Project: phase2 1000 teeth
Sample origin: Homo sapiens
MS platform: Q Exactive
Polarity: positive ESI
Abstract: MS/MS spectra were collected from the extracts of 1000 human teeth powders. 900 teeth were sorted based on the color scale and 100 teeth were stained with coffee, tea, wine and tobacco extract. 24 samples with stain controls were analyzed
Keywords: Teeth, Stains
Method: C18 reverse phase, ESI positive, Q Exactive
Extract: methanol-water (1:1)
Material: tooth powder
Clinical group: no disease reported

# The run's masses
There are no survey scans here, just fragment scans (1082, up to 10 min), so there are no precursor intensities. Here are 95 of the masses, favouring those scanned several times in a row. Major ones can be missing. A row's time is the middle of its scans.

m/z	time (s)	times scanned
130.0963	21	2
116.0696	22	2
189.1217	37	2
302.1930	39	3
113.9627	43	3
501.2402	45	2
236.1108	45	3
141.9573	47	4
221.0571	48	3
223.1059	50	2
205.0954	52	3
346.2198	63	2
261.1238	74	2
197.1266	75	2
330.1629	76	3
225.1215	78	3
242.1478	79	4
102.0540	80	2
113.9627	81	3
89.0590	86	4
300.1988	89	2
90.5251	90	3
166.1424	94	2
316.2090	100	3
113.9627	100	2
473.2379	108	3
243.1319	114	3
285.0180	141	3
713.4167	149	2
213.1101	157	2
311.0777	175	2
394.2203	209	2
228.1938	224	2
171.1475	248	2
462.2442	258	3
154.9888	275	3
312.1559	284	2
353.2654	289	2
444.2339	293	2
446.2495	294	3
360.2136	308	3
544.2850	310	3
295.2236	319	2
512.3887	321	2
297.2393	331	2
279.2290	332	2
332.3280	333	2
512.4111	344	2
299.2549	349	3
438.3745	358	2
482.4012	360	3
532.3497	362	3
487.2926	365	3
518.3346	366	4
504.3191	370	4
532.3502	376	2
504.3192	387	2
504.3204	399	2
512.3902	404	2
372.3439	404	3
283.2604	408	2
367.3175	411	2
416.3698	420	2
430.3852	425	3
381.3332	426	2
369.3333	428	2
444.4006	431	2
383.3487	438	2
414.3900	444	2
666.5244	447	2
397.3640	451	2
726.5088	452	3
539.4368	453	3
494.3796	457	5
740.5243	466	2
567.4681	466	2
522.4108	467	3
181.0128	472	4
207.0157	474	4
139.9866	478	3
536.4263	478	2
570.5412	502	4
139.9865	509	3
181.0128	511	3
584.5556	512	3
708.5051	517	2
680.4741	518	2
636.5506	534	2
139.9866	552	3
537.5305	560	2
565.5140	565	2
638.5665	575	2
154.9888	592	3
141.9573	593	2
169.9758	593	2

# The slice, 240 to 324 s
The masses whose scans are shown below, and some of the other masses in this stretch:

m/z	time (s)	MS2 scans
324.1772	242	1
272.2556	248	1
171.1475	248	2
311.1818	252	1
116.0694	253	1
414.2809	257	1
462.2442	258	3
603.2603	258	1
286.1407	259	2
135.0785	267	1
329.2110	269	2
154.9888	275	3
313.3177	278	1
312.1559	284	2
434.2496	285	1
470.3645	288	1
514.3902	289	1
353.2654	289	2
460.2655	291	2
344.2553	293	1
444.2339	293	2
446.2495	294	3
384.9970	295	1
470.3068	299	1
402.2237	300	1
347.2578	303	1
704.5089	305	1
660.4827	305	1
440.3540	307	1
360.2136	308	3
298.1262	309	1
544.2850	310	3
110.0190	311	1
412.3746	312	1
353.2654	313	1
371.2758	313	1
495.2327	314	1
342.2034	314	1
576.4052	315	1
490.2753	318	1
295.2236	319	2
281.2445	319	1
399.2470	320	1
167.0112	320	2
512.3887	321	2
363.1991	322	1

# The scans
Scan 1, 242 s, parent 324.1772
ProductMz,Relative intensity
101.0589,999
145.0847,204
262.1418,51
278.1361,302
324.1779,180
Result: Ion C17H26NO5+, likely [M+H]+ of C17H25NO5; structure open. Confidence 0.89.
Peaks: 324.1779 C17H26NO5+ (precursor); 278.1361 C15H20NO4+ (loss of C2H6O); 262.1418 C15H20NO3+ (loss of C2H6O2); 145.0847 C7H13O3+; 101.0589 C5H9O2+

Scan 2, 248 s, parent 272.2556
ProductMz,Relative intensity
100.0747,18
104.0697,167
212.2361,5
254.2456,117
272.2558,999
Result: Ion C16H34NO2+, likely [M+H]+ of C16H33NO2; structure open. Confidence 0.89.
Candidates for C16H33NO2 [M+H]+, with the chance of each: 2-(Dodecyldimethylammonio)acetate, CCCCCCCCCCCC[N+](C)(C)CC(=O)[O-] 0.45; 4-dodecyl-4-oxidomorpholin-4-ium, CCCCCCCCCCCC[N+]1([O-])CCOCC1 0.06; none of these 0.49
Peaks: 272.2558 C16H34NO2+ (precursor); 254.2456 C16H32NO+ (loss of H2O); 104.0697 C4H10NO2+; 100.0747 C5H10NO+

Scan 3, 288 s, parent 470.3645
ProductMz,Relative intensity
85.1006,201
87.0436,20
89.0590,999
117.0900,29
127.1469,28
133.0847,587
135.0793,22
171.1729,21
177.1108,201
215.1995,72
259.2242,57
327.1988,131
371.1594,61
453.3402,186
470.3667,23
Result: Tentatively CCCCCCCCCOCCOCCOCCOCCOCCOCCOCCO (C23H48O8, [M+NH4]+). Confidence 0.62.
Candidates for C23H48O8 [M+NH4]+, with the chance of each: CCCCCCCCCOCCOCCOCCOCCOCCOCCOCCO 0.62; none of these 0.38
Peaks: 470.3667 C23H52NO8+ (precursor); 453.3402 C23H49O8+ (loss of NH3); 327.1988 C14H31O8+; 215.1995 C13H27O2+; 177.1108 C8H17O4+; 133.0847 C6H13O3+; 89.0590 C4H9O2+; 85.1006 C6H13+

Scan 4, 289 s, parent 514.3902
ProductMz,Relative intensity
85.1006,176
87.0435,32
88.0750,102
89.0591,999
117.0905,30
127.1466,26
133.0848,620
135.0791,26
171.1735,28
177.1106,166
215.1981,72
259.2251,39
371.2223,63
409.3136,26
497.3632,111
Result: Tentatively CCCCCCCCCOCCOCCOCCOCCOCCOCCOCCOCCO (C25H52O9, [M+NH4]+). Confidence 0.64. Likely class: Organooxygen compounds.
Candidates for C25H52O9 [M+NH4]+, with the chance of each: CCCCCCCCCOCCOCCOCCOCCOCCOCCOCCOCCO 0.64; none of these 0.36
Peaks: 497.3632 C25H53O9+ (loss of NH3); 215.1981 C13H27O2+; 177.1106 C8H17O4+; 133.0848 C6H13O3+; 89.0591 C4H9O2+; 85.1006 C6H13+

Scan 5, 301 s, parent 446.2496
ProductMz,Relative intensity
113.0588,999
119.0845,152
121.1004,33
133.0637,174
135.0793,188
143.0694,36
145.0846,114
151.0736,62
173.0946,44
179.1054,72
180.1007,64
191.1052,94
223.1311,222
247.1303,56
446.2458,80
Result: Ion C25H36NO6+, likely [M+NH4]+ of C25H32O6; structure open. Confidence 0.93.
Candidates for C25H32O6 [M+NH4]+, with the chance of each: C=C(C)C(=O)OCCOCCOc1ccc(C(C)(C)c2ccc(OCCO)cc2)cc1 0.17; C=C(C)C(=O)OCCOc1ccc(C(C)(C)c2ccc(OCCOCCO)cc2)cc1 (in silico) 0.15; none of these 0.68
Peaks: 446.2458 C25H36NO6+ (precursor); 247.1303 C15H19O3+; 223.1311 C13H19O3+; 191.1052 C12H15O2+; 180.1007 C10H14NO2+; 179.1054 C11H15O2+; 173.0946 C12H13O+; 151.0736 C9H11O2+; 145.0846 C7H13O3+; 135.0793 C9H11O+; 133.0637 C9H9O+; 119.0845 C9H11+; 113.0588 C6H9O2+

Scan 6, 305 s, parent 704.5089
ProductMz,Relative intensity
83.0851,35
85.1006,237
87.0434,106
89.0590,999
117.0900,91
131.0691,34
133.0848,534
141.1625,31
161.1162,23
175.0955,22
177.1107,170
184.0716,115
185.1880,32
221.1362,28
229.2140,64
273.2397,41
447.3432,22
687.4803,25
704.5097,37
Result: Tentatively CCCCCCCCCCOCCOCCOCCOCCOCCOCCOCCOCCOCCOCCOCCOCCO or a related isomer (C34H70O13, [M+NH4]+). Confidence 0.54. Likely class: Organooxygen compounds.
Peaks: 704.5097 C34H74NO13+ (precursor); 273.2397 C16H33O3+; 229.2140 C14H29O2+; 177.1107 C8H17O4+; 133.0848 C6H13O3+; 117.0900 C6H13O2+; 89.0590 C4H9O2+; 87.0434 C4H7O2+; 85.1006 C6H13+

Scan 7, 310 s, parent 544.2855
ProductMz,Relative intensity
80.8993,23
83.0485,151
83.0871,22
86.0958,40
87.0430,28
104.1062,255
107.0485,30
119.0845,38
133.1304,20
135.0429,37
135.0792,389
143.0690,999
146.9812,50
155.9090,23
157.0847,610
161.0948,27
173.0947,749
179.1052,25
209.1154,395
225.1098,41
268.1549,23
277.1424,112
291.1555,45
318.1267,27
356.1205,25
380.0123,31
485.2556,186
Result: Composition C30H42NO8+; not identified further. Confidence 1.00.
Peaks: 225.1098 C12H17O4+; 209.1154 C12H17O3+; 173.0947 C12H13O+; 157.0847 C8H13O3+; 143.0690 C7H11O3+; 135.0792 C9H11O+; 83.0485 C5H7O+

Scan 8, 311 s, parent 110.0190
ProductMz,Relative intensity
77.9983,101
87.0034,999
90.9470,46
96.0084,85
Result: Reads as inorganic or metal-containing ion. A better scan would help confirm this. Confidence 0.90.

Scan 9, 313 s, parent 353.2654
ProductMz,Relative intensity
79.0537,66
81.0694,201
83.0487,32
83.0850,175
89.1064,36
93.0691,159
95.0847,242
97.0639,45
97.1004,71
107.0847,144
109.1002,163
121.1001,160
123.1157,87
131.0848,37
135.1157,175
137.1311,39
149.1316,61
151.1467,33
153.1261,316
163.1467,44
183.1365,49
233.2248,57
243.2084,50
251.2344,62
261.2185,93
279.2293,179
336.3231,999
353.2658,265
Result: Composition C21H37O4+; not identified further. Confidence 1.00.
Peaks: 353.2658 C21H37O4+ (precursor); 279.2293 C18H31O2+ (loss of C3H6O2); 261.2185 C18H29O+ (loss of C3H8O3); 251.2344 C17H31O+; 243.2084 C18H27+; 233.2248 C17H29+; 183.1365 C11H19O2+; 163.1467 C12H19+; 153.1261 C10H17O+; 149.1316 C11H17+; 135.1157 C10H15+; 123.1157 C9H15+; 121.1001 C9H13+; 109.1002 C8H13+; 107.0847 C8H11+; 97.1004 C7H13+; 97.0639 C6H9O+; 95.0847 C7H11+; 93.0691 C7H9+; 83.0850 C6H11+; 81.0694 C6H9+; 79.0537 C6H7+

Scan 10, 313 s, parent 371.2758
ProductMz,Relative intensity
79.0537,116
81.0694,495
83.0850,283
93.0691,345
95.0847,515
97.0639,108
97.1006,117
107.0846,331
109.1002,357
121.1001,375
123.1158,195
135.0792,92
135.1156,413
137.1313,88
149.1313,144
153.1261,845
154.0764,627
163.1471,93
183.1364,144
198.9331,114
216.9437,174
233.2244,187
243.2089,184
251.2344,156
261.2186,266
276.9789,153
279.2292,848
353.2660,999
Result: Probably MG 18:2;O, C21H38O5, as [M+H]+. Confidence 0.78.
Peaks: 353.2660 C21H37O4+ (loss of H2O); 279.2292 C18H31O2+ (loss of C3H8O3); 261.2186 C18H29O+; 251.2344 C17H31O+; 243.2089 C18H27+; 233.2244 C17H29+; 183.1364 C11H19O2+; 163.1471 C12H19+; 154.0764 C12H10+•; 153.1261 C10H17O+; 149.1313 C11H17+; 137.1313 C10H17+; 135.1156 C10H15+; 135.0792 C9H11O+; 123.1158 C9H15+; 121.1001 C9H13+; 109.1002 C8H13+; 107.0846 C8H11+; 97.1006 C7H13+; 97.0639 C6H9O+; 95.0847 C7H11+; 93.0691 C7H9+; 83.0850 C6H11+; 81.0694 C6H9+; 79.0537 C6H7+

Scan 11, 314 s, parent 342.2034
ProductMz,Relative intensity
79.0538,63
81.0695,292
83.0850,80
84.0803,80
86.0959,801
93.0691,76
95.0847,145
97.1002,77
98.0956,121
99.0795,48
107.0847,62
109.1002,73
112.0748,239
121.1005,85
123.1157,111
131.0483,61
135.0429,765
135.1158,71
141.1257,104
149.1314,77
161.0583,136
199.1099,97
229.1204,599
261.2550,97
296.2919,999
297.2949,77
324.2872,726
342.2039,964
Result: Composition C21H28NO3+; not identified further. Confidence 0.99.
Peaks: 342.2039 C21H28NO3+ (precursor); 229.1204 C15H17O2+; 199.1099 C14H15O+; 161.0583 C10H9O2+; 149.1314 C11H17+; 141.1257 C9H17O+; 135.1158 C10H15+; 135.0429 C8H7O2+; 131.0483 C9H7O+; 123.1157 C9H15+; 121.1005 C9H13+; 112.0748 C6H10NO+; 109.1002 C8H13+; 107.0847 C8H11+; 99.0795 C6H11O+; 98.0956 C6H12N+; 97.1002 C7H13+; 95.0847 C7H11+; 93.0691 C7H9+; 86.0959 C5H12N+; 84.0803 C5H10N+; 83.0850 C6H11+; 81.0695 C6H9+; 79.0538 C6H7+

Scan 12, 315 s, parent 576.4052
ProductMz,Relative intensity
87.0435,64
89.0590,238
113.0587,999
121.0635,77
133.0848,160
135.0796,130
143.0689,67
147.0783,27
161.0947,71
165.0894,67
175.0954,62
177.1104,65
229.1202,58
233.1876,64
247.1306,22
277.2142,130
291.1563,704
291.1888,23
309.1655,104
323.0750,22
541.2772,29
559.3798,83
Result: Tentatively Anapoe-X-114, CC(C)(C)CC(C)(C)c1ccc(OCCOCCOCCOCCOCCOCCOCCOCCO)cc1 or a related isomer (C30H54O9, [M+NH4]+). Confidence 0.51.
Candidates for C30H54O9 [M+NH4]+, with the chance of each: Anapoe-X-114, CC(C)(C)CC(C)(C)c1ccc(OCCOCCOCCOCCOCCOCCOCCOCCO)cc1 0.32; CCCCCCCCc1ccccc1OCCOCCOCCOCCOCCOCCOCCOCCO 0.07; CCCCCCCCc1ccc(OCCOCCOCCOCCOCCOCCOCCOCCO)cc1 0.03; none of these 0.58
Peaks: 559.3798 C30H55O9+ (loss of NH3); 291.1563 C17H23O4+; 277.2142 C18H29O2+; 233.1876 C16H25O+; 229.1202 C15H17O2+; 177.1104 C8H17O4+; 175.0954 C8H15O4+; 165.0894 C10H13O2+; 161.0947 C11H13O+; 143.0689 C7H11O3+; 135.0796 C9H11O+; 133.0848 C6H13O3+; 121.0635 C8H9O+; 113.0587 C6H9O2+; 89.0590 C4H9O2+; 87.0435 C4H7O2+

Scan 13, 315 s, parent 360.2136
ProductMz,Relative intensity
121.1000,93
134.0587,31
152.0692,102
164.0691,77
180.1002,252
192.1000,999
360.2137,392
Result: Composition C21H30NO4+; not identified further. Confidence 1.00.
Peaks: 360.2137 C21H30NO4+ (precursor); 192.1000 C11H14NO2+; 180.1002 C10H14NO2+; 164.0691 C9H10NO2+; 152.0692 C8H10NO2+; 121.1000 C9H13+

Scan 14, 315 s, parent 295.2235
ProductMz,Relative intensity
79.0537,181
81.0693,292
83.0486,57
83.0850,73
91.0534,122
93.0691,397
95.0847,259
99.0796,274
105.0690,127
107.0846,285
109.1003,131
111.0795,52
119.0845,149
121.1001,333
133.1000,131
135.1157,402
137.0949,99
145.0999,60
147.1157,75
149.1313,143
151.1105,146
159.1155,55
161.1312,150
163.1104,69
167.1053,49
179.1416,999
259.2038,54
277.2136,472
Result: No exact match. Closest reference: FA 18:4 ([M+H]+ 277.2162), shifted by +18.0106 (+H2O). 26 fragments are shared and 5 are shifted. Ion formula C18H31O3+. Probably water added: a hydrated form, or a less dehydrated ion of the same compound; the site is not known. Treat the relationship as a lead only.
Peaks: 277.2136 C18H29O2+ (loss of H2O); 259.2038 C18H27O+ (loss of 2 H2O); 179.1416 C12H19O+; 163.1104 C11H15O+; 161.1312 C12H17+; 159.1155 C12H15+; 151.1105 C10H15O+; 149.1313 C11H17+; 147.1157 C11H15+; 145.0999 C11H13+; 137.0949 C9H13O+; 135.1157 C10H15+; 133.1000 C10H13+; 121.1001 C9H13+; 119.0845 C9H11+; 111.0795 C7H11O+; 109.1003 C8H13+; 107.0846 C8H11+; 105.0690 C8H9+; 99.0796 C6H11O+; 95.0847 C7H11+; 93.0691 C7H9+; 91.0534 C7H7+; 83.0850 C6H11+; 81.0693 C6H9+; 79.0537 C6H7+

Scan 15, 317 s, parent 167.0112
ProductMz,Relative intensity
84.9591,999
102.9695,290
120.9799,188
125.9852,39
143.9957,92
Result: Reads as inorganic or metal-containing ion. Confidence 0.80.

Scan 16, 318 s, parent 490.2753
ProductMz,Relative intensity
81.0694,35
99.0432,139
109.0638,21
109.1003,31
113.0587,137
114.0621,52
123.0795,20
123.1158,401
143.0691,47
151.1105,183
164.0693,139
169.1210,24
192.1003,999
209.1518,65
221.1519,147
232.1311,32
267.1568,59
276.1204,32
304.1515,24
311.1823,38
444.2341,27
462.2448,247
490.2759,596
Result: Best ion formula, uncertain: C27H40NO7+. Confidence 0.79.
Peaks: 490.2759 C27H40NO7+ (precursor); 462.2448 C25H36NO7+ (loss of C2H4); 267.1568 C15H23O4+; 221.1519 C14H21O2+; 209.1518 C13H21O2+; 192.1003 C11H14NO2+; 164.0693 C9H10NO2+; 151.1105 C10H15O+; 143.0691 C7H11O3+; 123.1158 C9H15+; 113.0587 C6H9O2+; 99.0432 C5H7O2+

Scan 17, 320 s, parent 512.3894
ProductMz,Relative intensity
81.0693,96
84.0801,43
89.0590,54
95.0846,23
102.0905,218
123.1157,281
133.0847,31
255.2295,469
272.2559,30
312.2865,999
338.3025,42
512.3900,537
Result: Ion C29H54NO6+, likely [M+H]+ of C29H53NO6; structure open. Confidence 0.77.
Candidates for C29H53NO6 [M+H]+, with the chance of each: CCCCCCCCCCCCCC(=O)OCCN1C(C)(C)CC(OC(=O)CCC(=O)O)CC1(C)C (in silico) 0.17; none of these 0.83
Peaks: 512.3900 C29H54NO6+ (precursor); 338.3025 C21H40NO2+; 312.2865 C19H38NO2+; 255.2295 C16H31O2+; 123.1157 C9H15+; 102.0905 C5H12NO+; 84.0801 C5H10N+; 81.0693 C6H9+

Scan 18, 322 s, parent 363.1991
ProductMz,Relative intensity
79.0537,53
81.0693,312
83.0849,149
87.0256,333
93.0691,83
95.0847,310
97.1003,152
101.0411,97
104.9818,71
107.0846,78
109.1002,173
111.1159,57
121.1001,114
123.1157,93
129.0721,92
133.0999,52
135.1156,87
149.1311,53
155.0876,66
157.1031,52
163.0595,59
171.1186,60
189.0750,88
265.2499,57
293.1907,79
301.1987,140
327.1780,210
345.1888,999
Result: Losses from the precursor: H2O to 345.1888, 2 H2O to 327.1780. By mass alone: 149.1311 C11H17+, 135.1156 C10H15+, 133.0999 C10H13+, 123.1157 C9H15+, 121.1001 C9H13+, 111.1159 C8H15+, 109.1002 C8H13+, 107.0846 C8H11+, 97.1003 C7H13+, 95.0847 C7H11+, 93.0691 C7H9+, 83.0849 C6H11+, 81.0693 C6H9+, 79.0537 C6H7+. Tentative formulas, best first: C18H35O3S2+, score 0.09.

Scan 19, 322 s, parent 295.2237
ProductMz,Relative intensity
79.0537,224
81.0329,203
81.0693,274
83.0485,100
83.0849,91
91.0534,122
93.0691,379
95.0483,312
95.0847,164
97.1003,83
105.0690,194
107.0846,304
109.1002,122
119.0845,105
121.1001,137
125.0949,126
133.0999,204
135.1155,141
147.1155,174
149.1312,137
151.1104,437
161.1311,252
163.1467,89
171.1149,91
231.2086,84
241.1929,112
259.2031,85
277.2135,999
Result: A weak lead: FA 18:3;O, C18H30O3, [M+H]+. Confidence 0.55.
Peaks: 277.2135 C18H29O2+ (loss of H2O); 259.2031 C18H27O+ (loss of 2 H2O); 241.1929 C18H25+ (loss of 3 H2O); 231.2086 C17H27+ (loss of CH2O2 + H2O); 163.1467 C12H19+; 161.1311 C12H17+; 151.1104 C10H15O+; 149.1312 C11H17+; 147.1155 C11H15+; 135.1155 C10H15+; 133.0999 C10H13+; 125.0949 C8H13O+; 121.1001 C9H13+; 119.0845 C9H11+; 109.1002 C8H13+; 107.0846 C8H11+; 105.0690 C8H9+; 97.1003 C7H13+; 95.0847 C7H11+; 95.0483 C6H7O+; 93.0691 C7H9+; 91.0534 C7H7+; 83.0849 C6H11+; 83.0485 C5H7O+; 81.0693 C6H9+; 81.0329 C5H5O+; 79.0537 C6H7+

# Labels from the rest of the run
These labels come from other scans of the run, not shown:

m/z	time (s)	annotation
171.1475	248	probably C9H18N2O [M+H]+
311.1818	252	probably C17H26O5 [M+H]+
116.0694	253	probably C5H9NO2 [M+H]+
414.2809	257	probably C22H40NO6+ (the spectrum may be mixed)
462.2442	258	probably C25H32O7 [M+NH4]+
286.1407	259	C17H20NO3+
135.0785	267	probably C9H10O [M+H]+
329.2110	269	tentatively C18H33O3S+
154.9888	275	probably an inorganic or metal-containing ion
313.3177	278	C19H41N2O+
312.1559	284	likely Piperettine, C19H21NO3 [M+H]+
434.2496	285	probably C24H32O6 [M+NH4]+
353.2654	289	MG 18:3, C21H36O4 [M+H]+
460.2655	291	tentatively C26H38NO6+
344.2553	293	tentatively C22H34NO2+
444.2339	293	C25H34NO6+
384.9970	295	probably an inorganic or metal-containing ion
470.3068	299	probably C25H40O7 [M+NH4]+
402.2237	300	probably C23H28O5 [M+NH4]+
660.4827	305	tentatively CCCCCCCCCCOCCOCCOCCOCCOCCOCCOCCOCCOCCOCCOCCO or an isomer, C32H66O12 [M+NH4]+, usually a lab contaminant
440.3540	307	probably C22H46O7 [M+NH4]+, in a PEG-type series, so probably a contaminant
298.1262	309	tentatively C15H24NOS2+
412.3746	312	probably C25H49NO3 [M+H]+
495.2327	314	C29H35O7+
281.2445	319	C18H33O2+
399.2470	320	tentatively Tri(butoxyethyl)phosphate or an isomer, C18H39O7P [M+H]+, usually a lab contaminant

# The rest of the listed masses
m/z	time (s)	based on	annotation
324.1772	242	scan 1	probably C17H25NO5 [M+H]+
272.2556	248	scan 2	probably C16H33NO2 [M+H]+
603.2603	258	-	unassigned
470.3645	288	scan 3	tentatively CCCCCCCCCOCCOCCOCCOCCOCCOCCOCCO, C23H48O8 [M+NH4]+, usually a lab contaminant
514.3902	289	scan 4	tentatively CCCCCCCCCOCCOCCOCCOCCOCCOCCOCCOCCO, C25H52O9 [M+NH4]+, usually a lab contaminant
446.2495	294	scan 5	probably C25H32O6 [M+NH4]+
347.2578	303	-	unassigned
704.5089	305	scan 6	tentatively CCCCCCCCCCOCCOCCOCCOCCOCCOCCOCCOCCOCCOCCOCCOCCO or an isomer, C34H70O13 [M+NH4]+, usually a lab contaminant
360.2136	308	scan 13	C21H30NO4+
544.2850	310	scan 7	C30H42NO8+
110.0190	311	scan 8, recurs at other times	probably an inorganic or metal-containing ion (perhaps background, or a peak's tail)
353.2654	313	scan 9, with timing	probably [M+H-H2O]+ of the molecule that gives 371.2758 (likely MG 18:2;O)
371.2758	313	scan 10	likely MG 18:2;O, C21H38O5 [M+H]+
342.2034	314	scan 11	C21H28NO3+
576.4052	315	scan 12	tentatively Anapoe-X-114 or an isomer, C30H54O9 [M+NH4]+, usually a lab contaminant
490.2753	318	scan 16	tentatively C27H40NO7+
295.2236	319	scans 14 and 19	tentatively FA 18:3;O, C18H30O3 [M+H]+
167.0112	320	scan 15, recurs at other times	probably an inorganic or metal-containing ion (perhaps background, or a peak's tail)
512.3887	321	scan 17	probably C29H53NO6 [M+H]+
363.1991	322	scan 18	unassigned

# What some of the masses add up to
- At 313 s, 2 masses probably come from one molecule, likely MG 18:2;O (C21H38O5): 371.2758 [M+H]+ and 353.2654 [M+H-H2O]+.